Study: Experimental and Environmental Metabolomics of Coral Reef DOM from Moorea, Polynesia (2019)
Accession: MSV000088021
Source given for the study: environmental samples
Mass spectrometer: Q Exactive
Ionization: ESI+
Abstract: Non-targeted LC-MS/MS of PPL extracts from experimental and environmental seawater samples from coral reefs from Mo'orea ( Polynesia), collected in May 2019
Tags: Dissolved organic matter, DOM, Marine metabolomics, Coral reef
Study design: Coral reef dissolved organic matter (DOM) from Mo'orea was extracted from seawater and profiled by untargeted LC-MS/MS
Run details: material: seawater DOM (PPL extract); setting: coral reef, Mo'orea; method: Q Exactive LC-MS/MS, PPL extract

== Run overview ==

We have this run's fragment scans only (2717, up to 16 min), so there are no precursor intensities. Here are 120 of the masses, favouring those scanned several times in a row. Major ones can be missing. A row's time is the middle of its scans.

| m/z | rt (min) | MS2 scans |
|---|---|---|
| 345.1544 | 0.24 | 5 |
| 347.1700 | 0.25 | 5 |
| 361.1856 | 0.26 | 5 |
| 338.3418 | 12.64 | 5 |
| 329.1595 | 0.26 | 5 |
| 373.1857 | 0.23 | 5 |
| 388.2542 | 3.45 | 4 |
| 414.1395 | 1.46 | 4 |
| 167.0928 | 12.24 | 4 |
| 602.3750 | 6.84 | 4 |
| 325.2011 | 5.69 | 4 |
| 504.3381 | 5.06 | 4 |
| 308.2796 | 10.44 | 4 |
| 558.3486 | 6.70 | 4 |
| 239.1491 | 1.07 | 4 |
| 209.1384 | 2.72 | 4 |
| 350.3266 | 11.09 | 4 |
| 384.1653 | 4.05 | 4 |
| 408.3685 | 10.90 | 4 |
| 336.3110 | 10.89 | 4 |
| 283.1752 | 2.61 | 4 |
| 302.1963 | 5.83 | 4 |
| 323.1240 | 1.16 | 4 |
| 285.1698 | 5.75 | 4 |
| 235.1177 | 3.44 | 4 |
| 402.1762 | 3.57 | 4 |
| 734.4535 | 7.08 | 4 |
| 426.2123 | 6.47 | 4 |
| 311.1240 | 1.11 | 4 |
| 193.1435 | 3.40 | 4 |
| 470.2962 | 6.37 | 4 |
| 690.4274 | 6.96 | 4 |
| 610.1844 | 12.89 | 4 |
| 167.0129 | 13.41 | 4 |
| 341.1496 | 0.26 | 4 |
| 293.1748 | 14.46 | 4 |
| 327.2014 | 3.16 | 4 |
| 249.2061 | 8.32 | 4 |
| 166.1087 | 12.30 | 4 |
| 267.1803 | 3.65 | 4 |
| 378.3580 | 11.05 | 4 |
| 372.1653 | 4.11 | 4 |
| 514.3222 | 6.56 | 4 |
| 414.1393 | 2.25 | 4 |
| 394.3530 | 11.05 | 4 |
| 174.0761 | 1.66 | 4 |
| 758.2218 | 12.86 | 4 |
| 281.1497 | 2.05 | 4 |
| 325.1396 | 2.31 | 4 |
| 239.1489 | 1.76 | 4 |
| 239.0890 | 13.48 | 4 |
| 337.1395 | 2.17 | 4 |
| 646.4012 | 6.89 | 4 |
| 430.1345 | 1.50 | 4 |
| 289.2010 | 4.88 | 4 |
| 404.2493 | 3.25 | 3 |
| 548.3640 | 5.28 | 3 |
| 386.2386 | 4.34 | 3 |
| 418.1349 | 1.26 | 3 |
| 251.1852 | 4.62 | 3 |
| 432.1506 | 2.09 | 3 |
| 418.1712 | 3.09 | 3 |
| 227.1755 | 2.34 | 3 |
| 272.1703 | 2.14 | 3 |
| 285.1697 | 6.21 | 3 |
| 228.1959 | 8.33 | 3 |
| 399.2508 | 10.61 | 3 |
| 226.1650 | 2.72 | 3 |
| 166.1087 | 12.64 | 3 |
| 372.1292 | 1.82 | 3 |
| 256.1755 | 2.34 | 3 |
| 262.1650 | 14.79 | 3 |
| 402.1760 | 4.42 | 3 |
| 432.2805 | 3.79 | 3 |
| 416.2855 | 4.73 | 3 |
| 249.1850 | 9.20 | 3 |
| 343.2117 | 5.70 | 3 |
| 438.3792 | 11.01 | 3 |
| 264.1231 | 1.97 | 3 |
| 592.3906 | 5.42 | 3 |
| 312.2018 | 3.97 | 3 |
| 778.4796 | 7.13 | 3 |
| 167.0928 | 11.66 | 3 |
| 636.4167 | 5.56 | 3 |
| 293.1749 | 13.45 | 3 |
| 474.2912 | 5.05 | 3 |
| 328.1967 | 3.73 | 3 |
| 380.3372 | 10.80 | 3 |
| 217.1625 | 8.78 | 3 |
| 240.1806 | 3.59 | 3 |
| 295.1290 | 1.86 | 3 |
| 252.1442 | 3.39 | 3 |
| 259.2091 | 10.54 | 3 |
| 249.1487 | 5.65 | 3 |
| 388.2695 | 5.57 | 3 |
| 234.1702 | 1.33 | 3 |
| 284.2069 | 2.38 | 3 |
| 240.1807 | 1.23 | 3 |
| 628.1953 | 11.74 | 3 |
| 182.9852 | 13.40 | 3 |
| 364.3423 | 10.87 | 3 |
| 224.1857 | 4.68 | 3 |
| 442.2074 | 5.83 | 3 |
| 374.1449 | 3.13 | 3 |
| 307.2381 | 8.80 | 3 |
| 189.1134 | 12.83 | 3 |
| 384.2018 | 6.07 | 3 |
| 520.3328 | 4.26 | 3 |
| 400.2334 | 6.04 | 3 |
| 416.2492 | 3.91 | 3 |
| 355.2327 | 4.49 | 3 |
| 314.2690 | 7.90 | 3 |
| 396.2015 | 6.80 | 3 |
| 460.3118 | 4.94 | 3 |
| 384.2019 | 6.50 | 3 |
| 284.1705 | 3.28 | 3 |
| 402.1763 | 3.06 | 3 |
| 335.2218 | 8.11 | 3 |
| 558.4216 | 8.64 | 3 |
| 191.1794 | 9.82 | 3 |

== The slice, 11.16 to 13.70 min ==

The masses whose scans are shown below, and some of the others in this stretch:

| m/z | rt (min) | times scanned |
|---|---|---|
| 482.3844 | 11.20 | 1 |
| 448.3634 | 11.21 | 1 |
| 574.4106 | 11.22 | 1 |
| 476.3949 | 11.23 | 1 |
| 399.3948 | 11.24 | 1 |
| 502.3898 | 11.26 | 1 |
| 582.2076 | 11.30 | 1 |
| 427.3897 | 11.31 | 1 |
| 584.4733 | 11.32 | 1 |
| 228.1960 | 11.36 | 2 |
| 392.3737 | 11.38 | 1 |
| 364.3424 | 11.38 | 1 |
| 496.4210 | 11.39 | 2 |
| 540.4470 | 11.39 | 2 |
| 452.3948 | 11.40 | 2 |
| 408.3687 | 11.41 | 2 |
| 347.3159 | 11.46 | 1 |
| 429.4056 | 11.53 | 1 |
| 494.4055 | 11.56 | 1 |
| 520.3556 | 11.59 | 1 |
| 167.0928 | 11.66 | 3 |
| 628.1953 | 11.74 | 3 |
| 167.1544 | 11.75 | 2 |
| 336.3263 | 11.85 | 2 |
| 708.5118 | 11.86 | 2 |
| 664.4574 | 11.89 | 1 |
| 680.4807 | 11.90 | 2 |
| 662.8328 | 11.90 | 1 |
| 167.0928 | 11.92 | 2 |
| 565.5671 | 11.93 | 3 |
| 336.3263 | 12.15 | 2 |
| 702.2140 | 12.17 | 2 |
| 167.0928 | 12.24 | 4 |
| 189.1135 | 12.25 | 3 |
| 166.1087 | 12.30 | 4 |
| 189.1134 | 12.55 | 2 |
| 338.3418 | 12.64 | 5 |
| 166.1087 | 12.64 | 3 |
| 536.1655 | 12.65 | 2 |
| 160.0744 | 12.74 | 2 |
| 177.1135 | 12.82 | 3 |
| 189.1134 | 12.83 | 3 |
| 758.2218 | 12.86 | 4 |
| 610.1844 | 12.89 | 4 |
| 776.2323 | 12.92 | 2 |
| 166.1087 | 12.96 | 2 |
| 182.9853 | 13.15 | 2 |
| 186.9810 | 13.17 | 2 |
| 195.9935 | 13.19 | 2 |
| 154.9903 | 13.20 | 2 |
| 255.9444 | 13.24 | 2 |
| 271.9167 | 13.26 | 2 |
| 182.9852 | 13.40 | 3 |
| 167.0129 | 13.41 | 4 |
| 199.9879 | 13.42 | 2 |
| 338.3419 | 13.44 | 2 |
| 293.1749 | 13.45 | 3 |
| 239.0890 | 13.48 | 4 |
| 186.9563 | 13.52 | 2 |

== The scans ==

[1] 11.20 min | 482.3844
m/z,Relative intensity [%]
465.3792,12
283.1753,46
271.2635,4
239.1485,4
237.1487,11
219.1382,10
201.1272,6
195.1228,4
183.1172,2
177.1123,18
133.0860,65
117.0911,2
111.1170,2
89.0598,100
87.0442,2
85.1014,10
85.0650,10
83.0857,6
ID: Best ion formula, uncertain: C28H52NO5+. This ion alone may not settle the call.
Fragment ions: 271.2635 C17H35O2+ | 237.1487 C14H21O3+ | 219.1382 C14H19O2+ | 201.1272 C14H17O+ | 195.1228 C8H19O5+ | 85.1014 C6H13+ | 85.0650 C5H9O+ | 83.0857 C6H11+

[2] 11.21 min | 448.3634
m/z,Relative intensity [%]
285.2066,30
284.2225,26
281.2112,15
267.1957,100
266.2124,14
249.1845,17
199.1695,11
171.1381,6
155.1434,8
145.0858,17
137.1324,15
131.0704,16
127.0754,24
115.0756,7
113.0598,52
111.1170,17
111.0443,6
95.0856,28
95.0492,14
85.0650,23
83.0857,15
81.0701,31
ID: Likely formula C24H46O6 ([M+NH4]+, ion C24H50NO6+). A better scan would help confirm this.
Fragment ions: 199.1695 C12H23O2+ | 171.1381 C10H19O2+ | 155.1434 C10H19O+ | 145.0858 C7H13O3+ | 137.1324 C10H17+ | 131.0704 C6H11O3+ | 127.0754 C7H11O2+ | 115.0756 C6H11O2+ | 113.0598 C6H9O2+ | 111.1170 C8H15+ | 111.0443 C6H7O2+ | 95.0856 C7H11+ | 95.0492 C6H7O+ | 85.0650 C5H9O+ | 83.0857 C6H11+ | 81.0701 C6H9+

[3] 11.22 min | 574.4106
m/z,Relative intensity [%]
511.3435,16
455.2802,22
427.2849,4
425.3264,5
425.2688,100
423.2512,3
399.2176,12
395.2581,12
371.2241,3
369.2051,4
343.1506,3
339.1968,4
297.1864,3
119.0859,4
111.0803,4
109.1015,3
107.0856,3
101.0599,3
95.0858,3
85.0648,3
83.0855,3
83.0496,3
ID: Best ion formula, uncertain: C34H56NO6+. Much of the strong signal is not assigned to this ion.

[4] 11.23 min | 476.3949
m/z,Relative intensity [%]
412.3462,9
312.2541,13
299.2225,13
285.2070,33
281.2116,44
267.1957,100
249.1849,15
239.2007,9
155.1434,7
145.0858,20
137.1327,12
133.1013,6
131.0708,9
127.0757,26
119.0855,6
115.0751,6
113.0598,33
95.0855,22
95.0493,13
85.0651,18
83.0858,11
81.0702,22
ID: Best ion formula, uncertain: C26H54NO6+. This ion alone may not settle the call. Much of the strong signal is not assigned to this ion.

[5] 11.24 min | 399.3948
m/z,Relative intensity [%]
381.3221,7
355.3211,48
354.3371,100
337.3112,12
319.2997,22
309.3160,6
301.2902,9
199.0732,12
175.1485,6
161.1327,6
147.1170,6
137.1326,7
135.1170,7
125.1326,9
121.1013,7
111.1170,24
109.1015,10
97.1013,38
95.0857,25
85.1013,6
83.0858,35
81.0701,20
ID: Mass differences fit C2H7N to 354.3371. Fragments with one fitting formula: 161.1327 C12H17+, 147.1170 C11H15+, 137.1326 C10H17+, 135.1170 C10H15+, 125.1326 C9H17+, 121.1013 C9H13+, 111.1170 C8H15+, 109.1015 C8H13+, 97.1013 C7H13+, 95.0857 C7H11+, 85.1013 C6H13+, 83.0858 C6H11+, 81.0701 C6H9+.

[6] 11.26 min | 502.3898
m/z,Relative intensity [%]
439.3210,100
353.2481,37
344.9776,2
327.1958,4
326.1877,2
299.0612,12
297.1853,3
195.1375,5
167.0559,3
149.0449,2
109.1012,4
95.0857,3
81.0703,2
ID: Likely formula C31H48O4 ([M+NH4]+, ion C31H52NO4+).
Fragment ions: 439.3210 C29H43O3+ | 195.1375 C12H19O2+ | 109.1012 C8H13+

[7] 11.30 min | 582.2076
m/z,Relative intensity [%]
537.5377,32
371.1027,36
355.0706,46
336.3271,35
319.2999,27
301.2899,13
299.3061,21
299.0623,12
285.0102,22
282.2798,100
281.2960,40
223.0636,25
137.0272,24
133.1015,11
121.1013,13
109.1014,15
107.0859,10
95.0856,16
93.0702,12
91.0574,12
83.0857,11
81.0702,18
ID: Reads as siloxane background ion. A better scan would help confirm this.

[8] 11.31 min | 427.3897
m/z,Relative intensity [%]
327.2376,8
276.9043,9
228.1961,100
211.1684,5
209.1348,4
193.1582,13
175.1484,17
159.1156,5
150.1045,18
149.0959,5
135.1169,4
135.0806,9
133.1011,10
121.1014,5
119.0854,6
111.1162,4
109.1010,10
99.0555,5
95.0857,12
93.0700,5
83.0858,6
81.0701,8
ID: Best ion formula, uncertain: C25H51N2O3+. This ion alone may not settle the call.
Fragment ions: 228.1961 C13H26NO2+ | 193.1582 C13H21O+ | 175.1484 C13H19+ | 150.1045 C10H14O+• | 149.0959 C10H13O+ | 135.1169 C10H15+ | 135.0806 C9H11O+ | 133.1011 C10H13+ | 121.1014 C9H13+ | 119.0854 C9H11+ | 111.1162 C8H15+ | 109.1010 C8H13+ | 99.0555 C4H7N2O+ | 95.0857 C7H11+ | 93.0700 C7H9+ | 83.0858 C6H11+ | 81.0701 C6H9+

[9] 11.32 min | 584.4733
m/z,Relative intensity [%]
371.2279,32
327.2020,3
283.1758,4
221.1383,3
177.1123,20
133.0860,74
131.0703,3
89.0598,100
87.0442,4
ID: Tentatively CCCCCCCCCCCCCCOCCOCCOCCOCCOCCOCCOCCOCCO or a related isomer (C30H62O9, [M+NH4]+). Likely class: Organooxygen compounds.
Fragment ions: 371.2279 C16H35O9+ | 283.1758 C12H27O7+ | 177.1123 C8H17O4+ | 133.0860 C6H13O3+ | 89.0598 C4H9O2+ | 87.0442 C4H7O2+

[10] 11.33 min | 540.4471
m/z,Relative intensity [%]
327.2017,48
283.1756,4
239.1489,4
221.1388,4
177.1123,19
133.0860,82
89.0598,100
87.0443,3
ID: Tentatively CCCCCCCCCCCCCCOCCOCCOCCOCCOCCOCCOCCO or a related isomer (C28H58O8, [M+NH4]+). Likely class: Organooxygen compounds.
Fragment ions: 327.2017 C14H31O8+ | 283.1756 C12H27O7+ | 239.1489 C10H23O6+

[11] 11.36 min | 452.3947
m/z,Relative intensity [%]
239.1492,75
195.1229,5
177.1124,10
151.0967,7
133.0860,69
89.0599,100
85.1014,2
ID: [M+NH4]+ of C24H50O6; probably CCCCCCCCCCCCCCOCCOCCOCCOCCOCCO or a near isomer. Likely class: Organooxygen compounds.
Fragment ions: 239.1492 C10H23O6+ | 195.1229 C8H19O5+ | 151.0967 C6H15O4+

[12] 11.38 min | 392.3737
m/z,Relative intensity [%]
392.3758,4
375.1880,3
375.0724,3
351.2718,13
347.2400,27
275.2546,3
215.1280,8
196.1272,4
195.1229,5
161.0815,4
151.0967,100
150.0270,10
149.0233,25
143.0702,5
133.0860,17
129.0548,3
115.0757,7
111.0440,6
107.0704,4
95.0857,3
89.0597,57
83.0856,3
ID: Likely formula C22H46O4 ([M+NH4]+, ion C22H50NO4+).
Fragment ions: 392.3758 precursor | 151.0967 C6H15O4+ | 115.0757 C6H11O2+ | 107.0704 C4H11O3+
Possible structures for C22H46O4 [M+NH4]+ (probability): 2-[2-(2-hexadecoxyethoxy)ethoxy]ethanol, CCCCCCCCCCCCCCCCOCCOCCOCCO (46%) | none of these (54%)

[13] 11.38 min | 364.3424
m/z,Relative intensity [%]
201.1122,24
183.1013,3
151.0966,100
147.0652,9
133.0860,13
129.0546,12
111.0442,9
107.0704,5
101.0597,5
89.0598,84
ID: Likely formula C20H42O4 ([M+NH4]+, ion C20H46NO4+). Likely class: Organooxygen compounds.
Fragment ions: 151.0966 C6H15O4+ | 107.0704 C4H11O3+ | 101.0597 C5H9O2+
Possible structures for C20H42O4 [M+NH4]+ (probability): 2-[2-(2-tetradecoxyethoxy)ethoxy]ethanol, CCCCCCCCCCCCCCOCCOCCOCCO (46%) | 2-[2-(2-tetradecan-2-yloxyethoxy)ethoxy]ethanol, CCCCCCCCCCCCC(C)OCCOCCOCCO (11%) | none of these (43%)

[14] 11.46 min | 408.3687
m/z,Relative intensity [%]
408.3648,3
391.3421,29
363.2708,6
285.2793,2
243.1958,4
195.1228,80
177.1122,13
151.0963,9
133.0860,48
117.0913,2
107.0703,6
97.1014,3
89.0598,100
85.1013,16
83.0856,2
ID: Tentatively 2-[2-[2-(2-tetradecoxyethoxy)ethoxy]ethoxy]ethanol, CCCCCCCCCCCCCCOCCOCCOCCOCCO or a related isomer (C22H46O5, [M+NH4]+). Likely class: Organooxygen compounds.
Fragment ions: 408.3648 precursor | 391.3421 C22H47O5+ (NH3 lost) | 195.1228 C8H19O5+ | 151.0963 C6H15O4+ | 107.0703 C4H11O3+ | 85.1013 C6H13+

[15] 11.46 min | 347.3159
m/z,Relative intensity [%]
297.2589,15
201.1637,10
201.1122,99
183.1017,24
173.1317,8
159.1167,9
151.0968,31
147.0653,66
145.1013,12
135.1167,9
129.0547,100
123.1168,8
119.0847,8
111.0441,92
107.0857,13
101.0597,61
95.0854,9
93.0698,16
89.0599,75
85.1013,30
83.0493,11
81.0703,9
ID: Best ion formula, uncertain: C20H43O4+.

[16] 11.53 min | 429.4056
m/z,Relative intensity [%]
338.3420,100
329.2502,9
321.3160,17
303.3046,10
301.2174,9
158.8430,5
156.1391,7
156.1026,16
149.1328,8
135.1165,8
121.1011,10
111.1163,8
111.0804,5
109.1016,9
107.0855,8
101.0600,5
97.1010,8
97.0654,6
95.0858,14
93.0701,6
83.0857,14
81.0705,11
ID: Best ion formula, uncertain: C25H53N2O3+.
Fragment ions: 338.3420 C22H44NO+ (C3H9NO2 lost) | 321.3160 C22H41O+ | 303.3046 C22H39+ | 156.1391 C9H18NO+ | 156.1026 C8H14NO2+ | 149.1328 C11H17+ | 135.1165 C10H15+ | 121.1011 C9H13+ | 111.1163 C8H15+ | 111.0804 C7H11O+ | 109.1016 C8H13+ | 107.0855 C8H11+ | 101.0600 C5H9O2+ | 97.1010 C7H13+ | 97.0654 C6H9O+ | 95.0858 C7H11+ | 93.0701 C7H9+ | 83.0857 C6H11+ | 81.0705 C6H9+

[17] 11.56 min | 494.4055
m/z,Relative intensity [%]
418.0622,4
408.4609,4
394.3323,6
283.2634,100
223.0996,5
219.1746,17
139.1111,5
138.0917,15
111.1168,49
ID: The ion is C26H56NO7+. Much of the strong signal is not assigned to this ion.

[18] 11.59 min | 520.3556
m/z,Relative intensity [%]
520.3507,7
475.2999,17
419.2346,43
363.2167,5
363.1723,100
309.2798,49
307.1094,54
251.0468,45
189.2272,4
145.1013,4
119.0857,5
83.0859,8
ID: [M+NH4]+ of C30H47O4P; best candidate, uncertain: bis(2,4-ditert-butylphenyl) ethyl phosphate, CCOP(=O)(Oc1ccc(C(C)(C)C)cc1C(C)(C)C)Oc1ccc(C(C)(C)C)cc1C(C)(C)C.
Fragment ions: 520.3507 precursor | 419.2346 C24H36O4P+ | 363.1723 C20H28O4P+ | 307.1094 C16H20O4P+ | 251.0468 C12H12O4P+ | 145.1013 C11H13+ | 119.0857 C9H11+ | 83.0859 C6H11+
Possible structures for C30H47O4P [M+NH4]+ (probability): bis(2,4-ditert-butylphenyl) ethyl phosphate, CCOP(=O)(Oc1ccc(C(C)(C)C)cc1C(C)(C)C)Oc1ccc(C(C)(C)C)cc1C(C)(C)C (62%) | none of these (38%)

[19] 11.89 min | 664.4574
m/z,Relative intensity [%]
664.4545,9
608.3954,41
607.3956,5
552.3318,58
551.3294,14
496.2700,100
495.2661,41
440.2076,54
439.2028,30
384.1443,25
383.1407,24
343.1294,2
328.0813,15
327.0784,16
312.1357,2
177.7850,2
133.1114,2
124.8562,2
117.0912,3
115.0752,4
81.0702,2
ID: Best ion formula, uncertain: C42H64O4P+. What was isolated is the M+1 isotope of that ion.

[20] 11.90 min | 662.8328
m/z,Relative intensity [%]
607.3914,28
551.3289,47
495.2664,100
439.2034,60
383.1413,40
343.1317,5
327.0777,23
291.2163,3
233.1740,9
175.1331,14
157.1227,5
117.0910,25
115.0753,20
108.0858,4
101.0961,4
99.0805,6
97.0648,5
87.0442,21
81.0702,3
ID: Fragments with one fitting formula: 117.0910 C6H13O2+, 115.0753 C6H11O2+, 99.0805 C6H11O+, 97.0648 C6H9O+, 87.0442 C4H7O2+.

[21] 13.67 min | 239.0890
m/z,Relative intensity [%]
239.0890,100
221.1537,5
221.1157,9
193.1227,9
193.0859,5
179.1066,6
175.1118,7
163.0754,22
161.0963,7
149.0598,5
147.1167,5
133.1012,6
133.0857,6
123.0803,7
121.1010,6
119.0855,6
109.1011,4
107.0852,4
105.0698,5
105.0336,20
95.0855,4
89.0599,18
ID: The ion is C10H16NaO5+. This ion alone may not settle the call.
Fragment ions: 239.0890 precursor | 163.0754 C10H11O2+ | 149.0598 C9H9O2+ | 133.0857 C6H13O3+ | 123.0803 C8H11O+ | 121.1010 C9H13+ | 119.0855 C9H11+ | 109.1011 C8H13+ | 107.0852 C8H11+ | 105.0698 C8H9+ | 105.0336 C7H5O+ | 95.0855 C7H11+ | 89.0599 C4H9O2+

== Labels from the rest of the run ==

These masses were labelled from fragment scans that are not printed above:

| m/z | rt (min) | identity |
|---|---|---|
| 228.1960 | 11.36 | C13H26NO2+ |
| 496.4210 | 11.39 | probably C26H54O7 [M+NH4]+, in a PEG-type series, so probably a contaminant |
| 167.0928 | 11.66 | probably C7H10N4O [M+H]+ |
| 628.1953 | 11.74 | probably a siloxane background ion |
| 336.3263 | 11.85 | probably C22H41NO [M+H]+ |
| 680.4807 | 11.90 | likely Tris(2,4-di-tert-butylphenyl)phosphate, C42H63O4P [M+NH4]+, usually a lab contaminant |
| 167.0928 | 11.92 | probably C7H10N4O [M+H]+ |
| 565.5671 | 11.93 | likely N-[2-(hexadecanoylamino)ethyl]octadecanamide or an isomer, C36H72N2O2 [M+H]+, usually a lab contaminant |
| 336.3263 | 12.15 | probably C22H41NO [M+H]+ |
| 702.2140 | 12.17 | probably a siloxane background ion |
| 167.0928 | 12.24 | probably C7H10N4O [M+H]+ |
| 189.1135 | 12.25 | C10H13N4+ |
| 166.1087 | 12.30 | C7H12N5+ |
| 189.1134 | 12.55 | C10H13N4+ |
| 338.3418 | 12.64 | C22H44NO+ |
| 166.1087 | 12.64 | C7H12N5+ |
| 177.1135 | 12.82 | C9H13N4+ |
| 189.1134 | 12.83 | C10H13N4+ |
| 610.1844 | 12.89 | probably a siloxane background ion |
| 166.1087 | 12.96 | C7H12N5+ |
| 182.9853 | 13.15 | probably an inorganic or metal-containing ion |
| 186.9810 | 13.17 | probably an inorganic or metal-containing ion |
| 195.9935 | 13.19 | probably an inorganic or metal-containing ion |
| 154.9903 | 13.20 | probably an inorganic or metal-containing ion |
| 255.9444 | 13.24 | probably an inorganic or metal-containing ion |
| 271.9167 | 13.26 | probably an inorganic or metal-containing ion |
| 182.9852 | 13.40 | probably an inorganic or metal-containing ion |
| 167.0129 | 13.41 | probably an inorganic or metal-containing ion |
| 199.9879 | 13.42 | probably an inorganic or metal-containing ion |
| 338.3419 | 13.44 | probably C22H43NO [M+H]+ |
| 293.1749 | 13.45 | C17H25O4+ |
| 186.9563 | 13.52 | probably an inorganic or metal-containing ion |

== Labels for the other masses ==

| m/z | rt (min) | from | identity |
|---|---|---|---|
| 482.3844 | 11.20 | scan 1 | tentatively C28H52NO5+ |
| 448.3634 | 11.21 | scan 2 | probably C24H46O6 [M+NH4]+ |
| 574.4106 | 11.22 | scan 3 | tentatively C34H56NO6+ (the spectrum may be mixed) |
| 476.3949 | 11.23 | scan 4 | tentatively C26H54NO6+ (the spectrum may be mixed) |
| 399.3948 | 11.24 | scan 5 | unknown |
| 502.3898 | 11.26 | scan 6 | probably C31H48O4 [M+NH4]+ |
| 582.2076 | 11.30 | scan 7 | probably a siloxane background ion |
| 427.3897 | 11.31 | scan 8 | tentatively C25H51N2O3+ |
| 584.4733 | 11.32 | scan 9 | tentatively CCCCCCCCCCCCCCOCCOCCOCCOCCOCCOCCOCCOCCO or an isomer, C30H62O9 [M+NH4]+, usually a lab contaminant |
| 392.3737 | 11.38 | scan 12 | probably C22H46O4 [M+NH4]+ |
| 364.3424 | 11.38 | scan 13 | probably C20H42O4 [M+NH4]+, in a PEG-type series, so probably a contaminant |
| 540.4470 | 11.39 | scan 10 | tentatively CCCCCCCCCCCCCCOCCOCCOCCOCCOCCOCCOCCO or an isomer, C28H58O8 [M+NH4]+, usually a lab contaminant |
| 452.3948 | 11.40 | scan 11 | likely CCCCCCCCCCCCCCOCCOCCOCCOCCOCCO or an isomer, C24H50O6 [M+NH4]+, usually a lab contaminant |
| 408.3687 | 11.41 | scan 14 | tentatively 2-[2-[2-(2-tetradecoxyethoxy)ethoxy]ethoxy]ethanol or an isomer, C22H46O5 [M+NH4]+, usually a lab contaminant |
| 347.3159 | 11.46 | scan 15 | tentatively C20H43O4+ |
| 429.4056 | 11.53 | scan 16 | tentatively C25H53N2O3+ |
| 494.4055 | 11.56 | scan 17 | probably C26H56NO7+ (the spectrum may be mixed) |
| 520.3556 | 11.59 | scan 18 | tentatively bis(2,4-ditert-butylphenyl) ethyl phosphate, C30H47O4P [M+NH4]+, usually a lab contaminant |
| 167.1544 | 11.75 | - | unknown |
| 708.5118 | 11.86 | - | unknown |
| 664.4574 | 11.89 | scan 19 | perhaps an isotope peak of C42H64O4P+ |
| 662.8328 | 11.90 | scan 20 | unknown |
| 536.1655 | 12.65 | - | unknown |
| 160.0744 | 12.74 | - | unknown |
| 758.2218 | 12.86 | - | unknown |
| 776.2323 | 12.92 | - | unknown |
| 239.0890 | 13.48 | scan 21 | probably C10H16NaO5+ |